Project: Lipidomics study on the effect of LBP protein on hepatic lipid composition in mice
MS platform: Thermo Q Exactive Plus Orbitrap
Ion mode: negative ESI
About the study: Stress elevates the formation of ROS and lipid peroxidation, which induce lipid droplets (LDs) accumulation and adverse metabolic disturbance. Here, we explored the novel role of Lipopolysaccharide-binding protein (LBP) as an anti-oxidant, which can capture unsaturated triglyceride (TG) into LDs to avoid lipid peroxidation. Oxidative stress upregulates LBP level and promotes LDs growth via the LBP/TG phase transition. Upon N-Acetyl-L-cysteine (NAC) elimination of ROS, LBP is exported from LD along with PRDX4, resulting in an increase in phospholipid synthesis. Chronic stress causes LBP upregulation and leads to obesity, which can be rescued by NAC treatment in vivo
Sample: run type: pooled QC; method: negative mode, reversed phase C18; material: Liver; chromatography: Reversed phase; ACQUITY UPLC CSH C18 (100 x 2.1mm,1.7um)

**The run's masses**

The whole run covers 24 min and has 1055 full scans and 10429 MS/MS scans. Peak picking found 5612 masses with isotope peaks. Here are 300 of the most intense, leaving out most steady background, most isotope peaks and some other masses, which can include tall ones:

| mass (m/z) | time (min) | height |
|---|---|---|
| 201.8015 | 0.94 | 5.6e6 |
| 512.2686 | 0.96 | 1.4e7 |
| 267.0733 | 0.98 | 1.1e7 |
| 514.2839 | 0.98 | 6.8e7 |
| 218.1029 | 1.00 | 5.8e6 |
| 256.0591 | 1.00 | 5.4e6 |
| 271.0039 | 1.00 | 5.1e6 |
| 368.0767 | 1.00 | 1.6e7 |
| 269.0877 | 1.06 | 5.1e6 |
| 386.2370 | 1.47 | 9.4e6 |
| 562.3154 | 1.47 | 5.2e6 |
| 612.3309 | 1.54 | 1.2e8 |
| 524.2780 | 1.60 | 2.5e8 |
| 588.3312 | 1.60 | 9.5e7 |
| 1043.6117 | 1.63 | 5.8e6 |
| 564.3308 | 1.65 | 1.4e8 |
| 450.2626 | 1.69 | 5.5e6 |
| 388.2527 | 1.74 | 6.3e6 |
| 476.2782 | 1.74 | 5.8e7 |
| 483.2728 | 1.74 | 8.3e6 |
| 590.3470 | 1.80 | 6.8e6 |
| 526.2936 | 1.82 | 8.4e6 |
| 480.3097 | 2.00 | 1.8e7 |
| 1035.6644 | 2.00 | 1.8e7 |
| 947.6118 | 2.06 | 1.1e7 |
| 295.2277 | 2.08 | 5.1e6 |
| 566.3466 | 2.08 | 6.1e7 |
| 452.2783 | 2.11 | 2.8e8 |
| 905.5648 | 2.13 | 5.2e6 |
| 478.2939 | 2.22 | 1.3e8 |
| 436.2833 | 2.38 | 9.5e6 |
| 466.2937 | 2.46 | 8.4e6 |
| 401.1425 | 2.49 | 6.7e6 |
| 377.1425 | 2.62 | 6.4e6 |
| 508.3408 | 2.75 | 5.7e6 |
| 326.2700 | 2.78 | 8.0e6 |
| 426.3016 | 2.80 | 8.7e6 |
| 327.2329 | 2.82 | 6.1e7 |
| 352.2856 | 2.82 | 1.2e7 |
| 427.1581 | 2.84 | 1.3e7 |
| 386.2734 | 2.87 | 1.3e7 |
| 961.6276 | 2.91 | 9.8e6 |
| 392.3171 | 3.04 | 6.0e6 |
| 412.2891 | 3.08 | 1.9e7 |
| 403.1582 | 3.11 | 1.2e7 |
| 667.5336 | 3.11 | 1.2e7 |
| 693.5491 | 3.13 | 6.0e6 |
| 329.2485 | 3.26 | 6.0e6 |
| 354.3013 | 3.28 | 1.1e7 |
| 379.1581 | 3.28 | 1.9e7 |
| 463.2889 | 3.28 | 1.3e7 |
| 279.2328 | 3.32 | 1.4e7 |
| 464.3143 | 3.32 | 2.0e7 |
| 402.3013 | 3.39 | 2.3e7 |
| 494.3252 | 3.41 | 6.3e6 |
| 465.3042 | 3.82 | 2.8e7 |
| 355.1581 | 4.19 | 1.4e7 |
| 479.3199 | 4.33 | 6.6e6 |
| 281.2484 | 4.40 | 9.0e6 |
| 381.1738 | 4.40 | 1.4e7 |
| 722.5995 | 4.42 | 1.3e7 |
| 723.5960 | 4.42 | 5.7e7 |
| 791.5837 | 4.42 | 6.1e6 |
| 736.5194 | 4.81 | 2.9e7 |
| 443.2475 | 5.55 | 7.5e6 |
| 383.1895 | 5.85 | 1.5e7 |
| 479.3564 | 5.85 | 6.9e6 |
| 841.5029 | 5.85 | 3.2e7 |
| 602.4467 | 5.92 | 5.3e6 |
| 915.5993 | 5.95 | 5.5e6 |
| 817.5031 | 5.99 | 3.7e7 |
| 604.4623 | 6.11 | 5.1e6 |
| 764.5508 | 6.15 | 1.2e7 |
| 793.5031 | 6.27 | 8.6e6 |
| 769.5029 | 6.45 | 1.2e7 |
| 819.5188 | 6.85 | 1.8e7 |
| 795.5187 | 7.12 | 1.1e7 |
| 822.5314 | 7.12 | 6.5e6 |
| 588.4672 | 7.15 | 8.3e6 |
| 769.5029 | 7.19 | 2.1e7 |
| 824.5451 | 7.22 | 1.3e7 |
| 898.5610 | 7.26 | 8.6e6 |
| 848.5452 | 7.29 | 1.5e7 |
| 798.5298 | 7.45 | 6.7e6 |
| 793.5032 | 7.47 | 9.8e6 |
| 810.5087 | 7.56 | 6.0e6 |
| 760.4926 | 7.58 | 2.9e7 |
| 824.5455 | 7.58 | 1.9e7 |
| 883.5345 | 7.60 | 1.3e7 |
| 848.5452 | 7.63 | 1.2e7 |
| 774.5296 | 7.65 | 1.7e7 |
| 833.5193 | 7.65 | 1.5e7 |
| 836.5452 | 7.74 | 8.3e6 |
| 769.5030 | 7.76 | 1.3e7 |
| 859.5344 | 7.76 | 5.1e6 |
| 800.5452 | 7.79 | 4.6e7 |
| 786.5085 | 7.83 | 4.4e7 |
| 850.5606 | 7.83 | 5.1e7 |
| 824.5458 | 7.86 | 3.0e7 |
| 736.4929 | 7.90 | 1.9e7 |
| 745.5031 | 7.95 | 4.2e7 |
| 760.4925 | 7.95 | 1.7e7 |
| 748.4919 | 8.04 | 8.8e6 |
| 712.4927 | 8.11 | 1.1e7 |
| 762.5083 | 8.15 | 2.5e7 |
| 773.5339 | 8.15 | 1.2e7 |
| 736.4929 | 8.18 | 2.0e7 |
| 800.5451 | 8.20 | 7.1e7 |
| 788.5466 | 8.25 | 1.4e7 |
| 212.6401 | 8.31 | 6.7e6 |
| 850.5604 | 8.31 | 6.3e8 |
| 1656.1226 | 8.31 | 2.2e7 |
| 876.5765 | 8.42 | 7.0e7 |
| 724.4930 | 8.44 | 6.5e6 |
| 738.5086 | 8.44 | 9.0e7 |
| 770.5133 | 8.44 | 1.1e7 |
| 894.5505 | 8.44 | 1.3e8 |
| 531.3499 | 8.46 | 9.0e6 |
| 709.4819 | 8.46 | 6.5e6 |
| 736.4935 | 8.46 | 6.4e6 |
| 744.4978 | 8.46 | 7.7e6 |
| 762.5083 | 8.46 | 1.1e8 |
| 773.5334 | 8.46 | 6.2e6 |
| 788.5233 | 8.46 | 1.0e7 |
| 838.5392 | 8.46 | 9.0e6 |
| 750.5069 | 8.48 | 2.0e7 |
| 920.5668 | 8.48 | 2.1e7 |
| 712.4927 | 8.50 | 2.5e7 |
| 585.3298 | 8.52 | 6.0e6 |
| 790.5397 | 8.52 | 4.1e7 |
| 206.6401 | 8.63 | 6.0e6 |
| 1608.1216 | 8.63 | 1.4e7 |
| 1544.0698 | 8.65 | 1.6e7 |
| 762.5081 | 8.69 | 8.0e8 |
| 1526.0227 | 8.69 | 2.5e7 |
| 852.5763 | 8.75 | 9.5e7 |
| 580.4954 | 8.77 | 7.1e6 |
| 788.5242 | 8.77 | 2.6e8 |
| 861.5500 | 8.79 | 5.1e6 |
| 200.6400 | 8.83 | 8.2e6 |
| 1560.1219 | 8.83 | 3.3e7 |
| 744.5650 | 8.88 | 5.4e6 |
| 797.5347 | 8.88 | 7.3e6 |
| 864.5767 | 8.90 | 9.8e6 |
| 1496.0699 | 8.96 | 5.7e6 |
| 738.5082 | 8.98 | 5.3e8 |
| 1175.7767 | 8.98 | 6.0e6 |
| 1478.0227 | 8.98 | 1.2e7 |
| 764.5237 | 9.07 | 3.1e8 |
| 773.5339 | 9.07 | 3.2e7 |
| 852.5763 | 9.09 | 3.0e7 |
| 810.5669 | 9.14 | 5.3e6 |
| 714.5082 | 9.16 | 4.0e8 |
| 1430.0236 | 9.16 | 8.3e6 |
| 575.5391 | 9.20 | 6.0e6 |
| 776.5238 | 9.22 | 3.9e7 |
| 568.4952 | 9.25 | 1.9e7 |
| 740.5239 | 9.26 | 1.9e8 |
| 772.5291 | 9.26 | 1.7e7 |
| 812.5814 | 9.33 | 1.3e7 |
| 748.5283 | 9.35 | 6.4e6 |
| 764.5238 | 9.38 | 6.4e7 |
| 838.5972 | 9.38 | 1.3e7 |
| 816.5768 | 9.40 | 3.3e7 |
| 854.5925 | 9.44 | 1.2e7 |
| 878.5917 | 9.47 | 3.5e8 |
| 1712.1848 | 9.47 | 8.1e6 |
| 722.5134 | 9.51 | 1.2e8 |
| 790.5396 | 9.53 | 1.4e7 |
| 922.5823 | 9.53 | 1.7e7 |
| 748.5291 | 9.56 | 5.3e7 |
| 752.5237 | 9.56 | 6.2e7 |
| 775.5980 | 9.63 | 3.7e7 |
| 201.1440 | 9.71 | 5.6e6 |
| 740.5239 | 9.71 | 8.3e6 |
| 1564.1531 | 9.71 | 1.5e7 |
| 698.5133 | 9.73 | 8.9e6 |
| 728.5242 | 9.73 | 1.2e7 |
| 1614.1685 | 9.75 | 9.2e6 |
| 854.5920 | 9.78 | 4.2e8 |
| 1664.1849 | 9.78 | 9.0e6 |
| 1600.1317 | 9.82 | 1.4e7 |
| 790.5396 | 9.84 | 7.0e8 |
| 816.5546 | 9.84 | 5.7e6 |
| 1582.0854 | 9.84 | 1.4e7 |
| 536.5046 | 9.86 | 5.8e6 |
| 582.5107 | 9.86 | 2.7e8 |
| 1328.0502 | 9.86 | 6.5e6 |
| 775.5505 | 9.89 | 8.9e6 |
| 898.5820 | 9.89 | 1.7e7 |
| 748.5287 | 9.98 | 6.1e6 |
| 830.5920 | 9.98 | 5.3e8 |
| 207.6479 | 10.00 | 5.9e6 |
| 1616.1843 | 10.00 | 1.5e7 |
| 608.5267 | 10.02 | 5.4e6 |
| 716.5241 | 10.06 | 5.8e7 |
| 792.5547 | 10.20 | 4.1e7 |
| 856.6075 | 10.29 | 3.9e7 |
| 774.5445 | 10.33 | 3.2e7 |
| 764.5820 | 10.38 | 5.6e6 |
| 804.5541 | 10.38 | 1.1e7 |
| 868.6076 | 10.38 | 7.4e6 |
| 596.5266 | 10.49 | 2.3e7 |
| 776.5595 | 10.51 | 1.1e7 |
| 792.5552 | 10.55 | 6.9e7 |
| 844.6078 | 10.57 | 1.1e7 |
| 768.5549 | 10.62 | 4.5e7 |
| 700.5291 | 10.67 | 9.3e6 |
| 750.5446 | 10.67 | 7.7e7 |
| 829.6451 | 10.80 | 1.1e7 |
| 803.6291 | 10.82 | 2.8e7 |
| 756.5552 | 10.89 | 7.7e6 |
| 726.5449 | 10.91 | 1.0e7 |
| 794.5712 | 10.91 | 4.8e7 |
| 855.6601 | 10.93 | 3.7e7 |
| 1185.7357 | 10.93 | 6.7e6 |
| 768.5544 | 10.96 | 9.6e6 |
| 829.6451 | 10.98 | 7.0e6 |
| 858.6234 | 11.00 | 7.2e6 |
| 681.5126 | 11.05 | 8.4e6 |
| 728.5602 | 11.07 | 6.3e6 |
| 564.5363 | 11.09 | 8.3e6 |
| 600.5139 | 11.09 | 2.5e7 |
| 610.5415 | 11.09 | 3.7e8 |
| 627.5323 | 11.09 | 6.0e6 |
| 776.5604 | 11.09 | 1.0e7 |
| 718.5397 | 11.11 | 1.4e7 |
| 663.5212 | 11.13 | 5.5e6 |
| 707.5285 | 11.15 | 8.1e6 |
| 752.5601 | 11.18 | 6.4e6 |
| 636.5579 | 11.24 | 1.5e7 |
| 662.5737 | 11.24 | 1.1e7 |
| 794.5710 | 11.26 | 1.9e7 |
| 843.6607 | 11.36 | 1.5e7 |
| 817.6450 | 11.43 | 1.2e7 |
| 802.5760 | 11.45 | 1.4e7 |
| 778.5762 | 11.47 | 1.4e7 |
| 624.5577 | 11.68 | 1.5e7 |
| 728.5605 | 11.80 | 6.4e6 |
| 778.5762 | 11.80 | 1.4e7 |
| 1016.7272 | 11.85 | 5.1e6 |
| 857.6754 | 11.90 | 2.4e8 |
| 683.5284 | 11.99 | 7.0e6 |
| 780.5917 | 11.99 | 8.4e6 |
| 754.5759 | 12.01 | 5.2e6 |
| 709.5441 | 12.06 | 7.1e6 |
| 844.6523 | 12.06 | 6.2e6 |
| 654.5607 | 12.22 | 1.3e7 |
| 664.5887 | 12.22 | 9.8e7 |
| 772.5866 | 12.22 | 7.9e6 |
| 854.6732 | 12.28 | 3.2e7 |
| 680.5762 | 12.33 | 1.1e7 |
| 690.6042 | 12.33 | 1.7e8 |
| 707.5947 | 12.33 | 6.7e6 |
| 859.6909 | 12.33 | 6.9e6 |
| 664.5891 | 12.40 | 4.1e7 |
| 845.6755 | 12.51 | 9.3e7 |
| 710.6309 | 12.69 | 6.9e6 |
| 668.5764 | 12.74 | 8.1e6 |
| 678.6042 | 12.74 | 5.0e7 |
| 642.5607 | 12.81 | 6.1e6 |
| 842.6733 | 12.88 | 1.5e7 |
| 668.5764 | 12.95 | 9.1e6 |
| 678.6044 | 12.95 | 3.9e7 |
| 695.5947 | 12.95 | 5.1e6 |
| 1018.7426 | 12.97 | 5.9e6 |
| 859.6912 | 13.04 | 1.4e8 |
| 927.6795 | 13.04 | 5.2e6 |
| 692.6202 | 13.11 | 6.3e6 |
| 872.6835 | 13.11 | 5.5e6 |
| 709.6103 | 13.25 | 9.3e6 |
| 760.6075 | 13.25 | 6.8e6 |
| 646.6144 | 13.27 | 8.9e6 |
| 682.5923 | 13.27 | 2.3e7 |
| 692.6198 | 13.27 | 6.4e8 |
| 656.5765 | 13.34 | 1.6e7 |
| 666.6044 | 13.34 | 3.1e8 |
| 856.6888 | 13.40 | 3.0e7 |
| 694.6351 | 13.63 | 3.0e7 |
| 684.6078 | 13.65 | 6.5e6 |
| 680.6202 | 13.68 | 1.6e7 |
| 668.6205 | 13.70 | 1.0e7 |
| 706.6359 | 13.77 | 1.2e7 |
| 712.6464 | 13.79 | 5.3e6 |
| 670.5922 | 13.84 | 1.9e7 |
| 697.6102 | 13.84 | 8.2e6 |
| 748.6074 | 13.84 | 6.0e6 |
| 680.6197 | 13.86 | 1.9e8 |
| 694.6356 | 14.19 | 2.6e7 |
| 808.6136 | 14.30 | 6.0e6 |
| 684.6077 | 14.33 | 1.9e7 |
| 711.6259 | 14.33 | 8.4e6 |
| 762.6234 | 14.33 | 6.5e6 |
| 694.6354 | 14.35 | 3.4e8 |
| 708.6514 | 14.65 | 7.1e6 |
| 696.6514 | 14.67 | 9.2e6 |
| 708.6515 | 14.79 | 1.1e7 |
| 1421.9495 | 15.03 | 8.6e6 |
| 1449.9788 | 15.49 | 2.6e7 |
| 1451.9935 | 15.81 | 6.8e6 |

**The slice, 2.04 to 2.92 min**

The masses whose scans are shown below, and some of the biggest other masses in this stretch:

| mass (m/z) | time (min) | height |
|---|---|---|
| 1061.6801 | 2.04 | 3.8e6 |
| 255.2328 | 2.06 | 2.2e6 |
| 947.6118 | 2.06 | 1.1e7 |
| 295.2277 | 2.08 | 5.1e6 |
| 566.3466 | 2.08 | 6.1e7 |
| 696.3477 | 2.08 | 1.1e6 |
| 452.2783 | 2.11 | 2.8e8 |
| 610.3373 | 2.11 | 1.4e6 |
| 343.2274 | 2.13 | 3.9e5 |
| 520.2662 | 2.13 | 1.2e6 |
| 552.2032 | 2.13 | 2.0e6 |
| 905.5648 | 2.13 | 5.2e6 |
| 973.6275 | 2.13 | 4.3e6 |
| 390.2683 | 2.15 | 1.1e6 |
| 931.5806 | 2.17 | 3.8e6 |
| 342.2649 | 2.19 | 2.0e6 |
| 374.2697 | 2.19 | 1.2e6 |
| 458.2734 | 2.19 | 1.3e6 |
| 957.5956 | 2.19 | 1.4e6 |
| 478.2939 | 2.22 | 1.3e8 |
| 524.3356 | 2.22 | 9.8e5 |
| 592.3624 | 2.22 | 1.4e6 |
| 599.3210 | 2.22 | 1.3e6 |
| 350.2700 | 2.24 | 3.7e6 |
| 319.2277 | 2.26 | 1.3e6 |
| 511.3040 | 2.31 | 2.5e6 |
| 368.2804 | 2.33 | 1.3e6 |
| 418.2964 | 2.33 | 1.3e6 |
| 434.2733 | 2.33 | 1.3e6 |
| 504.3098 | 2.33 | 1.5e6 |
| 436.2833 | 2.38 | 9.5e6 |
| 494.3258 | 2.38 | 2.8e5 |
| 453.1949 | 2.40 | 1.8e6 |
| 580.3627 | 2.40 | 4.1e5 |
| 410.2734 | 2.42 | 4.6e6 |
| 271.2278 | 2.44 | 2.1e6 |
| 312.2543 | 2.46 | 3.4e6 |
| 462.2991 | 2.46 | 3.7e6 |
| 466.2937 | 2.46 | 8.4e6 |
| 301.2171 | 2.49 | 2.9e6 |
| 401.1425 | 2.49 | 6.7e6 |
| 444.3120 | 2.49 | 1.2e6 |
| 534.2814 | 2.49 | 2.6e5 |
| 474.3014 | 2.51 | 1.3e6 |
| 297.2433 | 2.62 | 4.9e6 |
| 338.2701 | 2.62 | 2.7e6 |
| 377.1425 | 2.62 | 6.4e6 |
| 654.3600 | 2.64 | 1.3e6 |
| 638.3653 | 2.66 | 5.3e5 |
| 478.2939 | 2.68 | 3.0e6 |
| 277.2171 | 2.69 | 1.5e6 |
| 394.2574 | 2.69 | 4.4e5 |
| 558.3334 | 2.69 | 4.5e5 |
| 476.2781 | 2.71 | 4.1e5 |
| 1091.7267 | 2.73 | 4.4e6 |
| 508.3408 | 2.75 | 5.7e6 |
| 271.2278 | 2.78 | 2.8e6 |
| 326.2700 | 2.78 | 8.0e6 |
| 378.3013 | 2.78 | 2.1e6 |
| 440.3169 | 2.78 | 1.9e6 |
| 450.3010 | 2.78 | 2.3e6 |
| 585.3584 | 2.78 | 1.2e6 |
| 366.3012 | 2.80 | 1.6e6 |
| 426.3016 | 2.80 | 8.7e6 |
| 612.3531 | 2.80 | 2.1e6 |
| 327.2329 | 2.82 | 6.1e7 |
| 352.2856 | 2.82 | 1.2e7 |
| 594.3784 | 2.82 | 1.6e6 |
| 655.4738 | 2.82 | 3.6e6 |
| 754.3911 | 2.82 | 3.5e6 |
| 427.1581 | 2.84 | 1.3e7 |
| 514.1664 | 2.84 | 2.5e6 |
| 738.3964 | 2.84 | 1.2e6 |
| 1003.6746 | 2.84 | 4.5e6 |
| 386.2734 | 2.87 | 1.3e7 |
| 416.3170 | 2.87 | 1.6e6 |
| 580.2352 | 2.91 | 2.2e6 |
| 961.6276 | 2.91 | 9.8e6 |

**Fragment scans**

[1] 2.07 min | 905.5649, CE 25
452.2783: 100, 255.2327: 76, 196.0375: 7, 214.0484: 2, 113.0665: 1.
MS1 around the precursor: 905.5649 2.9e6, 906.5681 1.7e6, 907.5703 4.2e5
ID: Ion formula C42H87N2O14P2-; adduct and structure open. Estimated probability 0.95. Class: Glycerophospholipids.
Peak assignments:
  452.2783: C21H43NO7P-
  255.2327: C16H31O2-
  196.0375: C5H11NO5P-

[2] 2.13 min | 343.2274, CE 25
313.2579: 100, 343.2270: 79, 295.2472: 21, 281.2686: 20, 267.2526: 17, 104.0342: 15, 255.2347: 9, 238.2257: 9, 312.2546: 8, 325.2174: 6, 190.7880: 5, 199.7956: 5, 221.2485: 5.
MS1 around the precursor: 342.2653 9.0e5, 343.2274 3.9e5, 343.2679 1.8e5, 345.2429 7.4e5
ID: Ion formula probably C22H31O3-. A better scan would help confirm this.

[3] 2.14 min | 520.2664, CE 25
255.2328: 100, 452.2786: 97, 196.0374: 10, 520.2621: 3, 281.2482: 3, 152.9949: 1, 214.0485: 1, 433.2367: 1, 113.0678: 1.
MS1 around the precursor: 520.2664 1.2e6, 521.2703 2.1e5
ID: A weak lead: LPE 16:0, C21H44NO7P, [M-H+HCOONa]-. This ion alone may not settle the call. Estimated probability 0.55.
Peak assignments:
  520.2621: precursor
  452.2786: C21H43NO7P- (loss of CHNaO2)
  255.2328: C16H31O2-

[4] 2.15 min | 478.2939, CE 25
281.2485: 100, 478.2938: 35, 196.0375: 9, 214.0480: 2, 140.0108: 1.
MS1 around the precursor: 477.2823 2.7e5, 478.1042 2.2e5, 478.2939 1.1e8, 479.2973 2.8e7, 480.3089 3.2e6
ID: Ion formula C23H45NO7P-; adduct and structure open. Estimated probability 1.00. Class: Glycerophospholipids. May be an in-source fragment.
Peak assignments:
  478.2938: precursor
  281.2485: C18H33O2-
  196.0375: C5H11NO5P-

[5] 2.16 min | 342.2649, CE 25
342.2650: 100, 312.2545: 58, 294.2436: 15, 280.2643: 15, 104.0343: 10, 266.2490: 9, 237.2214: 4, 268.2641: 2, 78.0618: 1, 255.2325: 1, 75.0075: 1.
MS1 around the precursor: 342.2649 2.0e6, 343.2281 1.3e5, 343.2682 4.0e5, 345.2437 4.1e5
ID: Likely Ser-C16:0, CCCCCCCCCCCCCCCC(=O)NC(CO)C(=O)O or a close isomer (C19H37NO4, [M-H]-). Estimated probability 0.79. Class: Carboxylic acids and derivatives.
Peak assignments:
  342.2650: precursor
  312.2545: C18H34NO3- (loss of CH2O)
  294.2436: C18H32NO2- (loss of CH4O2)
  280.2643: C18H34NO- (loss of CH2O3)
  266.2490: C17H32NO- (loss of C2H4O3)
  237.2214: C16H29O-
  104.0343: C3H6NO3-

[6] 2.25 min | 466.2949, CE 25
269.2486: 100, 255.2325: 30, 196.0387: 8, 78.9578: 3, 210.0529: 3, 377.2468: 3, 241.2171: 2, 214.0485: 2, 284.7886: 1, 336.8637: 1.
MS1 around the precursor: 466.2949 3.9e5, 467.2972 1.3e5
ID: Fragments are those of a lysophosphatidylethanolamine. Mass fits LPE 17:0, C22H46NO7P, as [M-H]-.
Peak assignments:
  269.2486: C17H33O2-
  255.2325: C16H31O2-
  196.0387: C5H11NO5P-

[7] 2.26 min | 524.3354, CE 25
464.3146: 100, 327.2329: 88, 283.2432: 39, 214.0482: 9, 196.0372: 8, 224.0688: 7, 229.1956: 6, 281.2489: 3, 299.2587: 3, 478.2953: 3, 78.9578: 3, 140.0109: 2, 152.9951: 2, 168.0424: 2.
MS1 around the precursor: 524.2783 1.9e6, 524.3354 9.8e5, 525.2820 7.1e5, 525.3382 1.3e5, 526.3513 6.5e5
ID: Losses from the precursor: C2H4O2 to 464.3146. Tentative formulas, best first: C25H51NO8P-, score 0.70. Assuming C25H51NO8P-: fragment formulas: 464.3146 C23H47NO6P-, 327.2329 C22H31O2-, 283.2432 C21H31-, 229.1956 C17H25-, 224.0688 C7H15NO5P-, 214.0482 C5H13NO6P-, 196.0372 C5H11NO5P-. The spectrum may be mixed.

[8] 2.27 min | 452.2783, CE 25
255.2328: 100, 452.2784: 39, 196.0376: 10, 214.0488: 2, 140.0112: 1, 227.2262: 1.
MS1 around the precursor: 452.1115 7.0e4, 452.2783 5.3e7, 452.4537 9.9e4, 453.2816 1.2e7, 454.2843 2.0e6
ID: Comes out with scan 3, and the two masses fit one molecule, C21H44NO7P, as [M-H+HCOONa]- there and [M-H]- here. LPE 16:0, C21H44NO7P, [M-H]-; lysophosphatidylethanolamine by its class-specific fragments. Branching and the place of the chain on the backbone are not determined.
Peak assignments:
  452.2784: precursor
  255.2328: C16H31O2-
  196.0376: C5H11NO5P-

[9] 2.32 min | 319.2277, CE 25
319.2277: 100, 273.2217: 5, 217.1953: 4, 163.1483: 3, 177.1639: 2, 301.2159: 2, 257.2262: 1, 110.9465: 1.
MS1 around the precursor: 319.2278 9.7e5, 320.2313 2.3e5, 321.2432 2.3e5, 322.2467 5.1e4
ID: Ion formula C20H31O3-; adduct and structure open. Estimated probability 1.00.
Peak assignments:
  319.2277: precursor
  273.2217: C19H29O- (loss of CH2O2)
  217.1953: C16H25-
  177.1639: C13H21-
  163.1483: C12H19-

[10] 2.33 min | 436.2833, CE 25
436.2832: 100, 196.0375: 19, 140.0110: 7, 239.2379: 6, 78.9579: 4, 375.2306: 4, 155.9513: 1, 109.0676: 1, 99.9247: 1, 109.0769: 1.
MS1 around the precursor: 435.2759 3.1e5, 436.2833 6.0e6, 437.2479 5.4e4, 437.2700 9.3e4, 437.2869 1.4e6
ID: Ion formula C21H43NO6P-; adduct and structure open. Estimated probability 1.00.
Peak assignments:
  436.2832: precursor
  375.2306: C19H36O5P- (loss of C2H7NO)
  239.2379: C16H31O-
  196.0375: C5H11NO5P-
  140.0110: C2H7NO4P-

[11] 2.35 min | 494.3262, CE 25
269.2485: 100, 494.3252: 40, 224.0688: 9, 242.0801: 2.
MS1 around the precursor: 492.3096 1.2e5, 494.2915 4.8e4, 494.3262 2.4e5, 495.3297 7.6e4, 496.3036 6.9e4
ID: Ion C24H49NO7P-, likely [M-H]- of C24H50NO7P; structure open. Estimated probability 0.91. Class: Glycerophospholipids.
Peak assignments:
  494.3252: precursor
  269.2485: C17H33O2-
  224.0688: C7H15NO5P-

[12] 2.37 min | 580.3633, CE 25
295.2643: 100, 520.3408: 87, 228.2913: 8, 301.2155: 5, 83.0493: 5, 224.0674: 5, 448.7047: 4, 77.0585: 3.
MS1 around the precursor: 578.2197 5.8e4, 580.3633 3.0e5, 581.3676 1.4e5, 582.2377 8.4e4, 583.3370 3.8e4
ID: Fragments are those of a lysophosphatidylcholine. Mass fits LPC 19:1, C27H54NO7P, as [M+HCOO]-. The chain is known only by its carbons and double bonds.
Peak assignments:
  520.3408: C26H51NO7P- (loss of C2H4O2)
  295.2643: C19H35O2-
  83.0493: C5H7O-

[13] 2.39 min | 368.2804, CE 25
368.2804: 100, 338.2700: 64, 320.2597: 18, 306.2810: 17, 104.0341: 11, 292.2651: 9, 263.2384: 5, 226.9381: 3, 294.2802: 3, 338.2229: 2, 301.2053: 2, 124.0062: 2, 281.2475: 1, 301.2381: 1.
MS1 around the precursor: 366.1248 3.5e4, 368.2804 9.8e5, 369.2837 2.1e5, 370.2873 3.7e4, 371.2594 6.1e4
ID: Ion C21H38NO4-, likely [M-H]- of C21H39NO4; structure open. Estimated probability 0.99. Class: Carboxylic acids and derivatives.
Peak assignments:
  368.2804: precursor
  338.2700: C20H36NO3- (loss of CH2O)
  320.2597: C20H34NO2- (loss of CH4O2)
  294.2802: C19H36NO- (loss of C2H2O3)
  292.2651: C19H34NO- (loss of C2H4O3)
  263.2384: C18H31O-

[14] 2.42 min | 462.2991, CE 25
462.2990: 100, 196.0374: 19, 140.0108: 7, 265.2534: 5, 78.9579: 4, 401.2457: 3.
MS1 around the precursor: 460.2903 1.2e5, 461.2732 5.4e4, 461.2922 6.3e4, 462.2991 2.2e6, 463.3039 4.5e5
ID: Ion formula C23H45NO6P-; adduct and structure open. Estimated probability 0.99. Class: Glycerophospholipids.
Peak assignments:
  462.2990: precursor
  401.2457: C21H38O5P- (loss of C2H7NO)
  265.2534: C18H33O-
  196.0374: C5H11NO5P-
  140.0108: C2H7NO4P-

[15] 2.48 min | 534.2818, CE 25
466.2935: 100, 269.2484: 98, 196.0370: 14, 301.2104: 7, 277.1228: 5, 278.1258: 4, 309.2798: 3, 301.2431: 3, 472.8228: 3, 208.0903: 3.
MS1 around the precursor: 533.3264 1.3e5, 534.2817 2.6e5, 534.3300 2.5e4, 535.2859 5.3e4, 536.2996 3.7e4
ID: This mass peaks at the same time as that of scan 6, and the two masses fit one molecule, C22H46NO7P, as [M-H]- there and [M-H+HCOONa]- here. So this ion is probably C23H46NNaO9P-.
Peak assignments:
  466.2935: C22H45NO7P- (loss of CHNaO2)
  277.1228: C19H17O2-
  269.2484: C17H33O2-

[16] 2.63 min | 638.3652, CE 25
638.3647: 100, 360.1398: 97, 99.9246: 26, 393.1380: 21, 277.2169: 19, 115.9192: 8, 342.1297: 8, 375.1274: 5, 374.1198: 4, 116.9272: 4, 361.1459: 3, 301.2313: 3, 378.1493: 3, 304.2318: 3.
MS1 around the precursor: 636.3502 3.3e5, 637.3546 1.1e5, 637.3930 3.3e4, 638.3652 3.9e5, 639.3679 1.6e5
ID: The ion is best explained as C34H49FN7O2S-.
Peak assignments:
  638.3647: precursor
  393.1380: C21H21N4O2S-
  375.1274: C21H19N4OS-
  374.1198: C16H17FN7OS-
  360.1398: C23H19FNO2-
  342.1297: C23H17FNO-

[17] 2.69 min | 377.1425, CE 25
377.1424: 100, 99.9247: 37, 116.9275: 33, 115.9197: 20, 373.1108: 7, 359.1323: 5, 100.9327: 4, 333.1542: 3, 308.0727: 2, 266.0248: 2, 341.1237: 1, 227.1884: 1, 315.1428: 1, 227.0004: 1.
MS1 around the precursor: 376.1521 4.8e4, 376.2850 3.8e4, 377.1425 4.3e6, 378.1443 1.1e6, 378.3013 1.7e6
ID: Likely iron adduct ion: FeC16H32NO3Cl-. Estimated probability 0.59.

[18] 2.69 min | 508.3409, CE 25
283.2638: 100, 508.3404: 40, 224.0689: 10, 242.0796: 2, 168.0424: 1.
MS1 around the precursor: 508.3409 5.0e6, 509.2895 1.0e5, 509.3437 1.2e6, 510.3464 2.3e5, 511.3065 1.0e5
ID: Ion C25H51NO7P-, likely [M-H]- of C25H52NO7P; structure open. Estimated probability 0.99. Class: Glycerophospholipids.
Chance of each structure for C25H52NO7P [M-H]-:
  CCCCCCCCCCCCCCCCCC(=O)OCC(O)COP(=O)(O)OCCN(C)C: 47%
  other: 53%
Peak assignments:
  508.3404: precursor
  283.2638: C18H35O2-
  224.0689: C7H15NO5P-

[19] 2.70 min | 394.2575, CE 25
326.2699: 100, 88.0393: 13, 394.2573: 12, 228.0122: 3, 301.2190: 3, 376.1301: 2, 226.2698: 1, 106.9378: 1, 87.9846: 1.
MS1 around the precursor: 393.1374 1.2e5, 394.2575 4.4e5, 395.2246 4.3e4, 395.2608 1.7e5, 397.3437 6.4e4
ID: Tentatively Ala-C16:0, CCCCCCCCCCCCCCCC(=O)NC(C)C(=O)O or a related isomer (C19H37NO3, [M-H+HCOONa]-). This ion alone may not settle the call. Estimated probability 0.60.
Peak assignments:
  394.2573: precursor
  326.2699: C19H36NO3- (loss of CHNaO2)

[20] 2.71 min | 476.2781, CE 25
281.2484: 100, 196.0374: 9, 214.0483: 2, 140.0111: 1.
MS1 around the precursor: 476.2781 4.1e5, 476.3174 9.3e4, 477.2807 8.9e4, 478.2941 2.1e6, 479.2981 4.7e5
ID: Probably LPE 18:2, C23H44NO7P, as [M-H]-. Estimated probability 0.86.
Peak assignments:
  281.2484: C18H33O2-
  196.0374: C5H11NO5P-

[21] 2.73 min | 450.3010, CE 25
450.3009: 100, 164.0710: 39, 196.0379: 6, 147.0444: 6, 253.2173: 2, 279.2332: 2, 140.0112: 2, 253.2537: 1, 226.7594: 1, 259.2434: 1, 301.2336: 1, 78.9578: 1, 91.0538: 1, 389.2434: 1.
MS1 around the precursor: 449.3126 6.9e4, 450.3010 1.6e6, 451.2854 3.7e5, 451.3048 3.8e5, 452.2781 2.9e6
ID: A weak lead: FA 20:4 amide of phenylalanine, C29H41NO3, [M-H]-. Estimated probability 0.58.
Peak assignments:
  450.3009: precursor
  279.2332: C18H31O2-
  253.2173: C16H29O2-
  164.0710: C9H10NO2-
  147.0444: C9H7O2-

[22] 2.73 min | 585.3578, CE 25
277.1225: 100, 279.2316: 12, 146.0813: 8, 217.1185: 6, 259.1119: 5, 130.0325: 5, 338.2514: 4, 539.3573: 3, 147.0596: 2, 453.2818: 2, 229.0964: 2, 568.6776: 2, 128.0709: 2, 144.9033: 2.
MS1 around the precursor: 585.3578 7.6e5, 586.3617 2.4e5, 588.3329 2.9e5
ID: Ion formula probably C30H53N2O7S-. Estimated probability 0.63.
Peak assignments:
  217.1185: C9H17N2O4-
  146.0813: C6H12NO3-
  130.0325: C5H8NOS-

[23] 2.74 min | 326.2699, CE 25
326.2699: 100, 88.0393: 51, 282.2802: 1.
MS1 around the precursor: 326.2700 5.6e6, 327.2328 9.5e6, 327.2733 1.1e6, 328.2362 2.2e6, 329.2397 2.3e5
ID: Ion formula probably C19H36NO3-.

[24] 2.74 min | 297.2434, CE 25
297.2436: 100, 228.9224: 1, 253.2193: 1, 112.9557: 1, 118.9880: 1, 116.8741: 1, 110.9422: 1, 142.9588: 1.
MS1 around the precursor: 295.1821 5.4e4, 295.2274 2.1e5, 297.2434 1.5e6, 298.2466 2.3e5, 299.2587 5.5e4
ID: Ion formula C18H33O3-; adduct and structure open. A better scan would help confirm this.

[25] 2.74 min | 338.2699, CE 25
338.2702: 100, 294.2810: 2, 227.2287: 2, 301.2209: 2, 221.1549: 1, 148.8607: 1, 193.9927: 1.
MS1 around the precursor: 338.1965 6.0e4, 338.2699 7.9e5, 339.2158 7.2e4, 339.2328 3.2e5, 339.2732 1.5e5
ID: Ion formula probably C20H36NO3-.

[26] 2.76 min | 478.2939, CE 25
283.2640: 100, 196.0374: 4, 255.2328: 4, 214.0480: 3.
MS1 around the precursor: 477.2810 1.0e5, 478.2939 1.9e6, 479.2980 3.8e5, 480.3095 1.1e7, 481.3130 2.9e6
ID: Ion formula probably C23H45NO7P-. Estimated probability 0.70. Class: Glycerophospholipids. A better scan would help confirm this.
Peak assignments:
  283.2640: C18H35O2-
  255.2328: C16H31O2-
  196.0374: C5H11NO5P-

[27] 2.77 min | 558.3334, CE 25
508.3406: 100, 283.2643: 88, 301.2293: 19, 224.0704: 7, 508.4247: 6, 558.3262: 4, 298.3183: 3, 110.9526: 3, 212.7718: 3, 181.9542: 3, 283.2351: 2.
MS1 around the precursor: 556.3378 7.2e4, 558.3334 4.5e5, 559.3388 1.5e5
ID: Ion formula C26H54ClNO7P-; adduct and structure open. Estimated probability 0.97.
Peak assignments:
  558.3262: precursor
  283.2643: C18H35O2-

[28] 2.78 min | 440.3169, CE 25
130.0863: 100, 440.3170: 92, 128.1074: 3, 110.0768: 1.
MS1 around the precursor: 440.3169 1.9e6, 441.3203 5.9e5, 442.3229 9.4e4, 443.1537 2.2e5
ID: A weak lead: FA 22:6 amide of leucine, C28H43NO3, [M-H]-. A better scan would help confirm this. Estimated probability 0.60.
Peak assignments:
  440.3170: precursor
  130.0863: C6H12NO2-

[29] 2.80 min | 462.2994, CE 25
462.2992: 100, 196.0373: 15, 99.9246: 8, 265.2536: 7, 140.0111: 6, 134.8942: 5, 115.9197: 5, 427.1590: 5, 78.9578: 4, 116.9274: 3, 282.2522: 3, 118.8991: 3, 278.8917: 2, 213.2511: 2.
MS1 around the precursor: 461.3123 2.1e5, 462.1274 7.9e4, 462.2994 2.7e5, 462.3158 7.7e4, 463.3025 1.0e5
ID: Ion formula C23H45NO6P-; adduct and structure open.

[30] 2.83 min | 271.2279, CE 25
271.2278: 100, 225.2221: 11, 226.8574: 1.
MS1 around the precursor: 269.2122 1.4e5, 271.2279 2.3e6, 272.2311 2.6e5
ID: Ion formula C16H31O3-; adduct and structure open. Estimated probability 0.98. Class: Fatty Acyls. A better scan would help confirm this.
Peak assignments:
  271.2278: precursor
  225.2221: C15H29O- (loss of CH2O2)

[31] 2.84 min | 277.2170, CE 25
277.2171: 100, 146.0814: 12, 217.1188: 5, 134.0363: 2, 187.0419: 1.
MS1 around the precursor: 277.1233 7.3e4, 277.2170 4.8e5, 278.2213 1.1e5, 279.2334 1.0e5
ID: Ion formula probably C18H29O2-. A better scan would help confirm this.

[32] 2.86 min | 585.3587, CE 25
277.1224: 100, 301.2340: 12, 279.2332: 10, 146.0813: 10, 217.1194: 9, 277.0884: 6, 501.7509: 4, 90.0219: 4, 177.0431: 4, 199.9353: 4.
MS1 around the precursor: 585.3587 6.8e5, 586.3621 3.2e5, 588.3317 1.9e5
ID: Ion formula probably C30H53N2O7S-. Estimated probability 0.63.
Peak assignments:
  279.2332: C18H31O2-
  217.1194: C9H17N2O4-
  146.0813: C6H12NO3-

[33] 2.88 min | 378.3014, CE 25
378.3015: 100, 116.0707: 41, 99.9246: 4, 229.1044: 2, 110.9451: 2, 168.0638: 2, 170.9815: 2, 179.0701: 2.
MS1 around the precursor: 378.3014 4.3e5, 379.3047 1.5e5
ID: A weak lead: FA 18:2 amide of valine, C23H41NO3, [M-H]-. Estimated probability 0.51.
Peak assignments:
  378.3015: precursor
  116.0707: C5H10NO2-

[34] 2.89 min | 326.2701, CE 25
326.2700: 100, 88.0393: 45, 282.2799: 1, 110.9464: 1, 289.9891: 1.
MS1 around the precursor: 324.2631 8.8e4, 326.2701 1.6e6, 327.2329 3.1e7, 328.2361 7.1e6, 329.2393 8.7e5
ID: Ion formula probably C19H36NO3-.

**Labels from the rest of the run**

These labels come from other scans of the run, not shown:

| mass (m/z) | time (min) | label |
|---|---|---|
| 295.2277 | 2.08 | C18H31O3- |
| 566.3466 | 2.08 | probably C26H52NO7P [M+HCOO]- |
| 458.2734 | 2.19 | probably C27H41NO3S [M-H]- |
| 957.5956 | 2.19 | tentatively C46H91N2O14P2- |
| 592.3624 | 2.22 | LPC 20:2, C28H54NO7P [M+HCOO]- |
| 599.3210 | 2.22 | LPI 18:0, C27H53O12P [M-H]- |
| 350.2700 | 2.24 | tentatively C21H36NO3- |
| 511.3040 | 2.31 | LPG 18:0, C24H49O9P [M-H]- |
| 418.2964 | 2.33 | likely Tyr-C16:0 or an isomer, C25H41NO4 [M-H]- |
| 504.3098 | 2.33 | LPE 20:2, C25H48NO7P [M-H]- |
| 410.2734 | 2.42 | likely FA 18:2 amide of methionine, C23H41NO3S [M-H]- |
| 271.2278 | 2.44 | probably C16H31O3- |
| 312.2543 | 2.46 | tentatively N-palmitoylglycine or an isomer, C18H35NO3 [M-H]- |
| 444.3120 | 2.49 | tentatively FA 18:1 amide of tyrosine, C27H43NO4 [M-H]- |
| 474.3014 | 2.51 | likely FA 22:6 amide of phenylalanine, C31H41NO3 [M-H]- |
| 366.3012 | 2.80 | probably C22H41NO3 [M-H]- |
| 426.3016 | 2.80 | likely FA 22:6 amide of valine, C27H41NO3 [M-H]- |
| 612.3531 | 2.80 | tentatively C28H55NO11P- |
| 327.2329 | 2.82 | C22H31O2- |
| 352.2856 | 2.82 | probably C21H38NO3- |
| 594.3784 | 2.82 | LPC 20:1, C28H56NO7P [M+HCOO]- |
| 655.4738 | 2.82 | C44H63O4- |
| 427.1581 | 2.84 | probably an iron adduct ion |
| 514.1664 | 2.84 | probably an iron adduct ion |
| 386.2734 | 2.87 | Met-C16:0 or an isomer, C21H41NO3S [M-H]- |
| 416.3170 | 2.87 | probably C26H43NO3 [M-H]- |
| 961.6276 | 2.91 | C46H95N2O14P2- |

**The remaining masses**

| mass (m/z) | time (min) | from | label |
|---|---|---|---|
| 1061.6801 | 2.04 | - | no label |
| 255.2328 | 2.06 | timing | probably an in-source fragment of the molecule that gives 452.2783 (LPE 16:0) |
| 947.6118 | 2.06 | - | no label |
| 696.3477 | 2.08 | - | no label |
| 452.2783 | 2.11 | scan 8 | LPE 16:0, C21H44NO7P [M-H]- |
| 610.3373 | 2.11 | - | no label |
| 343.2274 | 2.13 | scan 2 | tentatively C22H31O3- |
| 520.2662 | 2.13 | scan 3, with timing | probably [M-H+HCOONa]- of the molecule that gives 452.2783 (LPE 16:0) |
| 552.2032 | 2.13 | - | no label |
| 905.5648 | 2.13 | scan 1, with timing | probably [2M-H]- of the molecule that gives 452.2783 (LPE 16:0) |
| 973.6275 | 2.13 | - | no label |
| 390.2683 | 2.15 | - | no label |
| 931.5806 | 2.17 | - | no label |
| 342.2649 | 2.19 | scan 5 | likely Ser-C16:0 or an isomer, C19H37NO4 [M-H]- |
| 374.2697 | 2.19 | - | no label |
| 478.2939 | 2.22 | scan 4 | C23H45NO7P- |
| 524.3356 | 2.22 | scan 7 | no label |
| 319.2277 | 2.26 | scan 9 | C20H31O3- |
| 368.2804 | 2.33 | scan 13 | probably C21H39NO4 [M-H]- |
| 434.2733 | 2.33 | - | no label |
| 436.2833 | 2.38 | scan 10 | C21H43NO6P- |
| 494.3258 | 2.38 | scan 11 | probably C24H50NO7P [M-H]- |
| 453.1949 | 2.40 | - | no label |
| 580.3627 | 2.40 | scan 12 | LPC 19:1, C27H54NO7P [M+HCOO]- |
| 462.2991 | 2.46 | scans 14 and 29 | C23H45NO6P- |
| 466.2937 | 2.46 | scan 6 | LPE 17:0, C22H46NO7P [M-H]- |
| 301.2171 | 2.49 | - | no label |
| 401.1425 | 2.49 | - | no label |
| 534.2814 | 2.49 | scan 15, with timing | probably [M-H+HCOONa]- of the molecule that gives 466.2937 (LPE 17:0) |
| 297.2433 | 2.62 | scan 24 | probably C18H33O3- |
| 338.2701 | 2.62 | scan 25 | tentatively C20H36NO3- |
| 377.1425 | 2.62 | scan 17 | probably an iron adduct ion |
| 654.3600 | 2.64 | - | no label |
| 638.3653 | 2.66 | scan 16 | C34H49FN7O2S- |
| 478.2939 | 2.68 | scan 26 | tentatively C23H45NO7P- |
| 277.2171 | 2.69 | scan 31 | tentatively C18H29O2- |
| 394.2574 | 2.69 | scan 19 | tentatively Ala-C16:0 or an isomer, C19H37NO3 [M-H+HCOONa]- |
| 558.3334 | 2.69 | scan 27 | C26H54ClNO7P- |
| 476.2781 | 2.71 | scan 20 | likely LPE 18:2, C23H44NO7P [M-H]- |
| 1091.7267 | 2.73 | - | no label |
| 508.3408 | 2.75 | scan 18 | probably C25H52NO7P [M-H]- |
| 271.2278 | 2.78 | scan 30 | probably C16H31O3- |
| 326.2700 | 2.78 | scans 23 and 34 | tentatively C19H36NO3- |
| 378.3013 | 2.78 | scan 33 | tentatively FA 18:2 amide of valine, C23H41NO3 [M-H]- |
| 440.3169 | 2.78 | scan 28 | tentatively FA 22:6 amide of leucine, C28H43NO3 [M-H]- |
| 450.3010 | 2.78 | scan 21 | tentatively FA 20:4 amide of phenylalanine, C29H41NO3 [M-H]- |
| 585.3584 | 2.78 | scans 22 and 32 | tentatively C30H53N2O7S- |
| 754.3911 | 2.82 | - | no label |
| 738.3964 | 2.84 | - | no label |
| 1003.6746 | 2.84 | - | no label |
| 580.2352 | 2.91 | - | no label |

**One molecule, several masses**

- At 2.11 min, 4 masses probably come from one molecule, LPE 16:0 (C21H44NO7P): 452.2783 [M-H]-, 520.2662 [M-H+HCOONa]-, 905.5648 [2M-H]- and 255.2328 fragment.
- At 2.46 min, 2 masses probably come from one molecule, LPE 17:0 (C22H46NO7P): 466.2937 [M-H]- and 534.2814 [M-H+HCOONa]-.